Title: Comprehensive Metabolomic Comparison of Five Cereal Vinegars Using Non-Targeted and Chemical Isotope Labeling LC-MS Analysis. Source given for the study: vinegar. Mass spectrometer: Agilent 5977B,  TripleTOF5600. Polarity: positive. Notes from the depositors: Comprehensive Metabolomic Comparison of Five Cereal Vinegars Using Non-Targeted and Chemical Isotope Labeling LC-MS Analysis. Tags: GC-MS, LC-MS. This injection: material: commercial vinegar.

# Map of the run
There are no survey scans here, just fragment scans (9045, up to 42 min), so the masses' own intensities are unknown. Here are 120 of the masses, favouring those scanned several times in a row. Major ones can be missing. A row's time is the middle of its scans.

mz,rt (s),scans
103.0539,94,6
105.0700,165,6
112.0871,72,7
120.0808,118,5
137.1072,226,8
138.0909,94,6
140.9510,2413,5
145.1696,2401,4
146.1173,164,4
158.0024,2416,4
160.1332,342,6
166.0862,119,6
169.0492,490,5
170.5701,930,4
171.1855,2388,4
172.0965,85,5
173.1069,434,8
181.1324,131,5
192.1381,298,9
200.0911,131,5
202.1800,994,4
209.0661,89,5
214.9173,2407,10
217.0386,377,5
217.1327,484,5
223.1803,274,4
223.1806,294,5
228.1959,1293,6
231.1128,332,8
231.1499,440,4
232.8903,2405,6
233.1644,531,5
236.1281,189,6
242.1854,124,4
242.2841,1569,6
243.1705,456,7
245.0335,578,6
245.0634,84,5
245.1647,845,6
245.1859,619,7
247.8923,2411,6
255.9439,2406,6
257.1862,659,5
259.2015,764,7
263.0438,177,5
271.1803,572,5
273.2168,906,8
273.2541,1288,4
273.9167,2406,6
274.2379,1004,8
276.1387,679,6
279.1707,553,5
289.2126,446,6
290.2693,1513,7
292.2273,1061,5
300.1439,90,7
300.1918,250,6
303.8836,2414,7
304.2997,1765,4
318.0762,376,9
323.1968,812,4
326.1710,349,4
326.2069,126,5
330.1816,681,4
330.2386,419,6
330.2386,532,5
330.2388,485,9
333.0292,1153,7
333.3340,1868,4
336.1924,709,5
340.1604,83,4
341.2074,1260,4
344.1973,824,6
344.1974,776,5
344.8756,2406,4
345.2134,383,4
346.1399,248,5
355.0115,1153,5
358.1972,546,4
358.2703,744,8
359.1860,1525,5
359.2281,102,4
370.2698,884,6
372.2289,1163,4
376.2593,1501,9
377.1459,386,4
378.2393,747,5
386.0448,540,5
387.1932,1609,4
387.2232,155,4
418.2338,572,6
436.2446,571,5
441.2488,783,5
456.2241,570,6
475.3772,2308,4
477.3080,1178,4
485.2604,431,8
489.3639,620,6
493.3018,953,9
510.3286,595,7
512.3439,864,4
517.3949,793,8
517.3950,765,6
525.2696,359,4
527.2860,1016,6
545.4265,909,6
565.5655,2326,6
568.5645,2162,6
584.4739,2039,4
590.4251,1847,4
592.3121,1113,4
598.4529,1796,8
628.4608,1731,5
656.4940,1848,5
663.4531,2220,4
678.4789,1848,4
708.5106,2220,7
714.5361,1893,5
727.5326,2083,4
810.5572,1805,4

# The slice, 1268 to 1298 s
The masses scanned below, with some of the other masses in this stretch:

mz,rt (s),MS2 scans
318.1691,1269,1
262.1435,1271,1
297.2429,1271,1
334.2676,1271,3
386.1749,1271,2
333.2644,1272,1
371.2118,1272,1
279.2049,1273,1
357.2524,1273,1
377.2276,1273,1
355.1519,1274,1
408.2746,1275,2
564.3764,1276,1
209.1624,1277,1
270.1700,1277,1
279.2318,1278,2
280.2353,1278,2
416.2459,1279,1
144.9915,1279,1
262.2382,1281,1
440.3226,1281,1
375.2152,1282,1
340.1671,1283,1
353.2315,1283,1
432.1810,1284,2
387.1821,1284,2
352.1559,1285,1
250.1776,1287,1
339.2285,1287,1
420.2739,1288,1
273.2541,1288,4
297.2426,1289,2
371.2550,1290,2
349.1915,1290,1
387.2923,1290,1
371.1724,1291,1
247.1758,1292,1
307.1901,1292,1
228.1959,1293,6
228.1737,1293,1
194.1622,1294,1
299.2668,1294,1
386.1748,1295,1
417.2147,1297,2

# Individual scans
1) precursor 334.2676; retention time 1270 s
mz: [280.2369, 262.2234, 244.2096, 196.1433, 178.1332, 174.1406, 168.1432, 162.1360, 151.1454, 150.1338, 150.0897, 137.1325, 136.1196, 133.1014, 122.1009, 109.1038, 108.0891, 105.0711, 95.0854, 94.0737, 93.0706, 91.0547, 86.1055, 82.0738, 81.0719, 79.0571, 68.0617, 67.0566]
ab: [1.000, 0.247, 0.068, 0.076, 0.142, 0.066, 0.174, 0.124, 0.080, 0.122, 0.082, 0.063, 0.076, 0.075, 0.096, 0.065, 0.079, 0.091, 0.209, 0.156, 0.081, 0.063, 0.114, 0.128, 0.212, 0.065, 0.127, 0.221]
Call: Precursor loses 3 H2O to 280.2369. By mass alone: 133.1014 C10H13+, 105.0711 C8H9+, 95.0854 C7H11+, 93.0706 C7H9+, 91.0547 C7H7+. No formula scored well. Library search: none.

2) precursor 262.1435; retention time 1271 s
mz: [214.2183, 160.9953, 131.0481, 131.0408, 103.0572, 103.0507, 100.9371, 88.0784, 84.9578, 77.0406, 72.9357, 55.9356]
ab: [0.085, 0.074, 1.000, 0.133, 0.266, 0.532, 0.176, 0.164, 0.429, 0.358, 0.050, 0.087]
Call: The ion is C15H20NO3+. Some main peaks are unassigned, so the spectrum may be mixed.

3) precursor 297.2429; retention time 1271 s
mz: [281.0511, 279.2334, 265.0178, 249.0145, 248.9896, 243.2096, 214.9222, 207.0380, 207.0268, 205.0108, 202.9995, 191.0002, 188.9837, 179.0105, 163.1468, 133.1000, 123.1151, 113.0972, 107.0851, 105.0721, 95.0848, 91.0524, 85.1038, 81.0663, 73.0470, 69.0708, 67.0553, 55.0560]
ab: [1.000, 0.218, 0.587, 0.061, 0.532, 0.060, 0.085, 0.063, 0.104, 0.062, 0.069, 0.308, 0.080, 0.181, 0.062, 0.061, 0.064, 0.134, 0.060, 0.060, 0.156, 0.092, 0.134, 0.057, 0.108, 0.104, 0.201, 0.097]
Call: Ion formula probably C18H33O3+. Some main peaks are unassigned, so the spectrum may be mixed.

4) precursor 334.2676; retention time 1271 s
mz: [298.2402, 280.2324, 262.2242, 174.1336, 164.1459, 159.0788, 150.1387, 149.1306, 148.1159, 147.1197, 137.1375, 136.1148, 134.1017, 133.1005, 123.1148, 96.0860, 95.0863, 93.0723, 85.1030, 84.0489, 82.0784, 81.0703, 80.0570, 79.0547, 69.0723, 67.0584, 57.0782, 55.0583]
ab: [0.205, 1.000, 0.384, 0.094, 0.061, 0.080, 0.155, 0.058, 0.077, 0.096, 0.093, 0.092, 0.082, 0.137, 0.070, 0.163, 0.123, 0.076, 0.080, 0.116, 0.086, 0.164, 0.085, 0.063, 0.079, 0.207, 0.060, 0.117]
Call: By mass alone: 95.0863 C7H11+, 81.0703 C6H9+, 79.0547 C6H7+. No formula scored well. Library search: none.

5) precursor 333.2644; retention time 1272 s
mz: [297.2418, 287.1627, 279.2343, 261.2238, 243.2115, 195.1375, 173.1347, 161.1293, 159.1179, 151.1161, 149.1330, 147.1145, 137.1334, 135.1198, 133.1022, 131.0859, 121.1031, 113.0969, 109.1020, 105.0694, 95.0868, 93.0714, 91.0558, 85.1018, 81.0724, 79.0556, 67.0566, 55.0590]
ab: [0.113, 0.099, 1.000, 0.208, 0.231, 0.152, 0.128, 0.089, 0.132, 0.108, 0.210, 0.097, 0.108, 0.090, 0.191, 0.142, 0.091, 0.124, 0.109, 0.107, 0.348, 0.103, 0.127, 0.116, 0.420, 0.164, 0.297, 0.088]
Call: Ion formula probably C18H37O5+. Another ion of the same compound would help confirm this.
Peaks:
297.2418: C18H33O3+
279.2343: C18H31O2+
243.2115: C18H27+
159.1179: C12H15+
149.1330: C11H17+
137.1334: C10H17+
133.1022: C10H13+
131.0859: C10H11+
113.0969: C7H13O+
109.1020: C8H13+
105.0694: C8H9+
95.0868: C7H11+
85.1018: C6H13+

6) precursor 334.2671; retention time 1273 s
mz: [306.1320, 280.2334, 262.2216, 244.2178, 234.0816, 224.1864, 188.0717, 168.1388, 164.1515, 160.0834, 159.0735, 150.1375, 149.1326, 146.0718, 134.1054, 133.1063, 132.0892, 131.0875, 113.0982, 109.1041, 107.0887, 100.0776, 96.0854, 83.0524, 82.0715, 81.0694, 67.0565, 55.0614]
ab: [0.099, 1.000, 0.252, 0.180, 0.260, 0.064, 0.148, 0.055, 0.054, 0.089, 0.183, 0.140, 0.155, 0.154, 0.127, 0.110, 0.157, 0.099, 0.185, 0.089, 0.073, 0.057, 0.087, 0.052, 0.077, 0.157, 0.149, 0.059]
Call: No formula scored well. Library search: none.

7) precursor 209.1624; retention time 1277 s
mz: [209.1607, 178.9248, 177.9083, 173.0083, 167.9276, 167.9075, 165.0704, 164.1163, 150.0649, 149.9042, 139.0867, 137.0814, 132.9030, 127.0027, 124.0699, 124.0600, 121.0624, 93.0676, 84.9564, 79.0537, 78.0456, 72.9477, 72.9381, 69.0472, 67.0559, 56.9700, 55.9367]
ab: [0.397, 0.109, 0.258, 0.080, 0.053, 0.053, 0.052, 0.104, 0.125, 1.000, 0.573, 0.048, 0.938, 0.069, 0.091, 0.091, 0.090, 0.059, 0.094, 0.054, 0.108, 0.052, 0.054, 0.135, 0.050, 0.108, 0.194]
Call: By mass alone: 79.0537 C6H7+. No formula scored well. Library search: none.

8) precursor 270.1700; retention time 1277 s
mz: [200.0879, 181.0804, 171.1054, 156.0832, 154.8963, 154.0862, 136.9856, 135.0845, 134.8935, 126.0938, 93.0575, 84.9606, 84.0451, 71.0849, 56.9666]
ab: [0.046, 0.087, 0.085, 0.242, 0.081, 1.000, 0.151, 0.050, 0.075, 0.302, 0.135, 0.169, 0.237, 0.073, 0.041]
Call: C14H24NO4+; most likely C14H23NO4 as [M+H]+. No structure assigned.
Peaks:
154.0862: C8H12NO2+
93.0575: C6H7N+•
84.0451: C4H6NO+
71.0849: C5H11+

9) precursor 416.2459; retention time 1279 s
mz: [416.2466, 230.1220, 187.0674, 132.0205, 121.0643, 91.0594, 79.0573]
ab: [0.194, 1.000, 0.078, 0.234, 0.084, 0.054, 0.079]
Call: Tentative formulas, best first: C21H38NO5S+ 0.35. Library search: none.

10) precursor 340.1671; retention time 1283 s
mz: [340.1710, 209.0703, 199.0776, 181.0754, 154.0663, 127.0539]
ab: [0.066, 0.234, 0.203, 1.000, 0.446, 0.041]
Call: C19H22N3O3+; most likely C19H21N3O3 as [M+H]+. No structure assigned.
Peaks:
209.0703: C13H9N2O+
181.0754: C12H9N2+
154.0663: C11H8N+
127.0539: C10H7+
Chance of each structure for C19H21N3O3 [M+H]+:
Cc1nc(C(=O)NC(CC(C)C)C(=O)O)cc2c1[nH]c1ccccc12, p=0.05
CCC(C)C(NC(=O)c1cc2c([nH]c3ccccc32)c(C)n1)C(=O)O, p=0.05
something else, p=0.90

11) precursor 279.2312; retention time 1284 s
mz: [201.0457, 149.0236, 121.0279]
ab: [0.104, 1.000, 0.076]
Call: The ion is C18H31O2+. A better scan would help confirm this. Some main peaks are unassigned, so the spectrum may be mixed.

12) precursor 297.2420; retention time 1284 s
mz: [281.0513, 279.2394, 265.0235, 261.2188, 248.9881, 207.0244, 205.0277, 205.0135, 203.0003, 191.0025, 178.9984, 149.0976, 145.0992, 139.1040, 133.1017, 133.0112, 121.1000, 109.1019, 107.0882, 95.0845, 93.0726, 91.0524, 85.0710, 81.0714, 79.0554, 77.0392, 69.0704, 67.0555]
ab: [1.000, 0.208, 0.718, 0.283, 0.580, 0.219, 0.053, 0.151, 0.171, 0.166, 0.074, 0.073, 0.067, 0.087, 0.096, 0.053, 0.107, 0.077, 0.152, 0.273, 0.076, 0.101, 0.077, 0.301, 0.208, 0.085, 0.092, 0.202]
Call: Ion formula probably C18H33O3+. Some main peaks are unassigned, so the spectrum may be mixed.

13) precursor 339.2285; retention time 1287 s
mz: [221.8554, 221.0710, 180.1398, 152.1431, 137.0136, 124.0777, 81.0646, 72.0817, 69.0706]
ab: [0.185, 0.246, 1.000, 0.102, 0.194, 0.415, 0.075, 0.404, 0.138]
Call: Ion formula probably C18H31N2O4+.
Peaks:
180.1398: C11H18NO+
152.1431: C10H18N+
72.0817: C4H10N+
69.0706: C5H9+

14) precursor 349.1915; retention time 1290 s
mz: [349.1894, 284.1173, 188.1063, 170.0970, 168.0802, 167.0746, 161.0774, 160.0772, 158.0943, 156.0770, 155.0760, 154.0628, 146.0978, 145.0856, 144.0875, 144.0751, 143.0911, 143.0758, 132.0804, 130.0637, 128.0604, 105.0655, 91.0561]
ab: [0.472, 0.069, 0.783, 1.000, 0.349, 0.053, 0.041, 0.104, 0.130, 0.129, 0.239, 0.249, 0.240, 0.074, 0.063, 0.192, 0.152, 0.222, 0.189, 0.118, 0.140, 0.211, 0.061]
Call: C22H25N2O2+; most likely C22H24N2O2 as [M+H]+. No structure assigned.
Peaks:
349.1894: precursor
188.1063: C12H14NO+
170.0970: C12H12N+
168.0802: C12H10N+
146.0978: C10H12N+
132.0804: C9H10N+
105.0655: C3H9N2O2+
Chance of each structure for C22H24N2O2 [M+H]+:
Cc1ccc(OCC(=O)NC2CCc3c([nH]c4ccccc34)C2)c(C)c1, p=0.05
CCc1ccccc1OCC(=O)N1CCc2[nH]c3ccccc3c2CC1, p=0.04
CCc1ccccc1OCC(=O)NC1CCc2c([nH]c3ccccc23)C1, p=0.04
Cc1cccc(OCC(=O)NC2CCc3c([nH]c4ccccc34)C2)c1C, p=0.04
Cc1ccc(OCC(=O)NC2CCc3c([nH]c4ccccc34)C2)cc1C, p=0.03
something else, p=0.80

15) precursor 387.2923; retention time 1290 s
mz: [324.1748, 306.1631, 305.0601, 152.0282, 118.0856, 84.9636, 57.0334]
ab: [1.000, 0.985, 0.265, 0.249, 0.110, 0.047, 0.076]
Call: By mass alone: 118.0856 C5H12NO2+, 57.0334 C3H5O+. No formula scored well. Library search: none.

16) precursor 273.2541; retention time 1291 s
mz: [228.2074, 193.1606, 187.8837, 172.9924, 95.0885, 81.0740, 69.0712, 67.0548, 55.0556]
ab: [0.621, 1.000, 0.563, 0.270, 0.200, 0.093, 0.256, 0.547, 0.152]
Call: By mass alone: 69.0712 C5H9+, 67.0548 C5H7+. No formula scored well. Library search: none.

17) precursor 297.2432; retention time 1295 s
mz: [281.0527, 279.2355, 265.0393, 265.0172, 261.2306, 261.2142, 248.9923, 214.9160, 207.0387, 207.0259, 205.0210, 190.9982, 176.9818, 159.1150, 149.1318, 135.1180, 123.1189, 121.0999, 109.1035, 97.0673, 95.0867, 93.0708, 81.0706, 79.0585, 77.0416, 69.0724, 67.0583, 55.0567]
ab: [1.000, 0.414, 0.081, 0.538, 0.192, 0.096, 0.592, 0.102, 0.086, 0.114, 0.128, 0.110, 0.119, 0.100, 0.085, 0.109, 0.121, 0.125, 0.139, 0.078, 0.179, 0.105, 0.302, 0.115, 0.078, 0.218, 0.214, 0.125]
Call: By mass alone: 135.1180 C10H15+, 95.0867 C7H11+, 93.0708 C7H9+, 81.0706 C6H9+. No formula scored well. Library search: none.

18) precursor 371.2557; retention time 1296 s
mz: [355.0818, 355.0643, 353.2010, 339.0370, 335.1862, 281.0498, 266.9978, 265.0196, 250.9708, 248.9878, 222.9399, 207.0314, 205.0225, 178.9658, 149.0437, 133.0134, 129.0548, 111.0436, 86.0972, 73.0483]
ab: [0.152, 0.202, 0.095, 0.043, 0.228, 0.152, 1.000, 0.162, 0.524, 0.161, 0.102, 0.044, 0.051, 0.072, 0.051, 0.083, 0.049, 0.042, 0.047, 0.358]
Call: Reads as siloxane background ion.

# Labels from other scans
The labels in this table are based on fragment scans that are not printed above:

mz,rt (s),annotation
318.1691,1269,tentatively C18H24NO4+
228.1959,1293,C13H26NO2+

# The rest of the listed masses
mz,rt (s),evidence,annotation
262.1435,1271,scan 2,probably C15H20NO3+ (the spectrum may be mixed)
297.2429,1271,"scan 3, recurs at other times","tentatively C18H33O3+ (the spectrum may be mixed) (perhaps background, or a peak's tail)"
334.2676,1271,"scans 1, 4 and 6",not assigned
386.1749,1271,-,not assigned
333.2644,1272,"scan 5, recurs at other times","tentatively C18H37O5+ (perhaps background, or a peak's tail)"
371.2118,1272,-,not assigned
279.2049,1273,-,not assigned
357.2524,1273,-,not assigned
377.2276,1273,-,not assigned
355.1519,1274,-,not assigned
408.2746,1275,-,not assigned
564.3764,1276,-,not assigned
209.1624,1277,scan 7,not assigned
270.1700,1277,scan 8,probably C14H23NO4 [M+H]+
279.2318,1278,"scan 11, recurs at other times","probably C18H31O2+ (the spectrum may be mixed) (perhaps background, or a peak's tail)"
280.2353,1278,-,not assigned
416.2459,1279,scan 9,not assigned
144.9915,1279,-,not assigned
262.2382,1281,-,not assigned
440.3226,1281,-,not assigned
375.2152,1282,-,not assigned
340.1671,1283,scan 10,probably C19H21N3O3 [M+H]+
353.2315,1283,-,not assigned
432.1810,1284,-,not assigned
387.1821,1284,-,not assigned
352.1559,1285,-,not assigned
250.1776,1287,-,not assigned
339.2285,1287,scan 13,tentatively C18H31N2O4+
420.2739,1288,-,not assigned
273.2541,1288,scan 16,not assigned
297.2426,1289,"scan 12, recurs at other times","tentatively C18H33O3+ (the spectrum may be mixed) (perhaps background, or a peak's tail)"
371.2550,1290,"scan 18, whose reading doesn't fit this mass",not assigned
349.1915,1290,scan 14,probably C22H24N2O2 [M+H]+
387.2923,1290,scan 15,not assigned
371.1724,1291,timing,probably [M+Na]+ of the molecule that gives 349.1915 (C22H24N2O2)
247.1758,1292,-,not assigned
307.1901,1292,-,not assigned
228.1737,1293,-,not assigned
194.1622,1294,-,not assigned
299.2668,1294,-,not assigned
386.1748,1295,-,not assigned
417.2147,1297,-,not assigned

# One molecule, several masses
- At 1290 s, 2 masses probably come from one molecule, C22H24N2O2: 349.1915 [M+H]+ and 371.1724 [M+Na]+.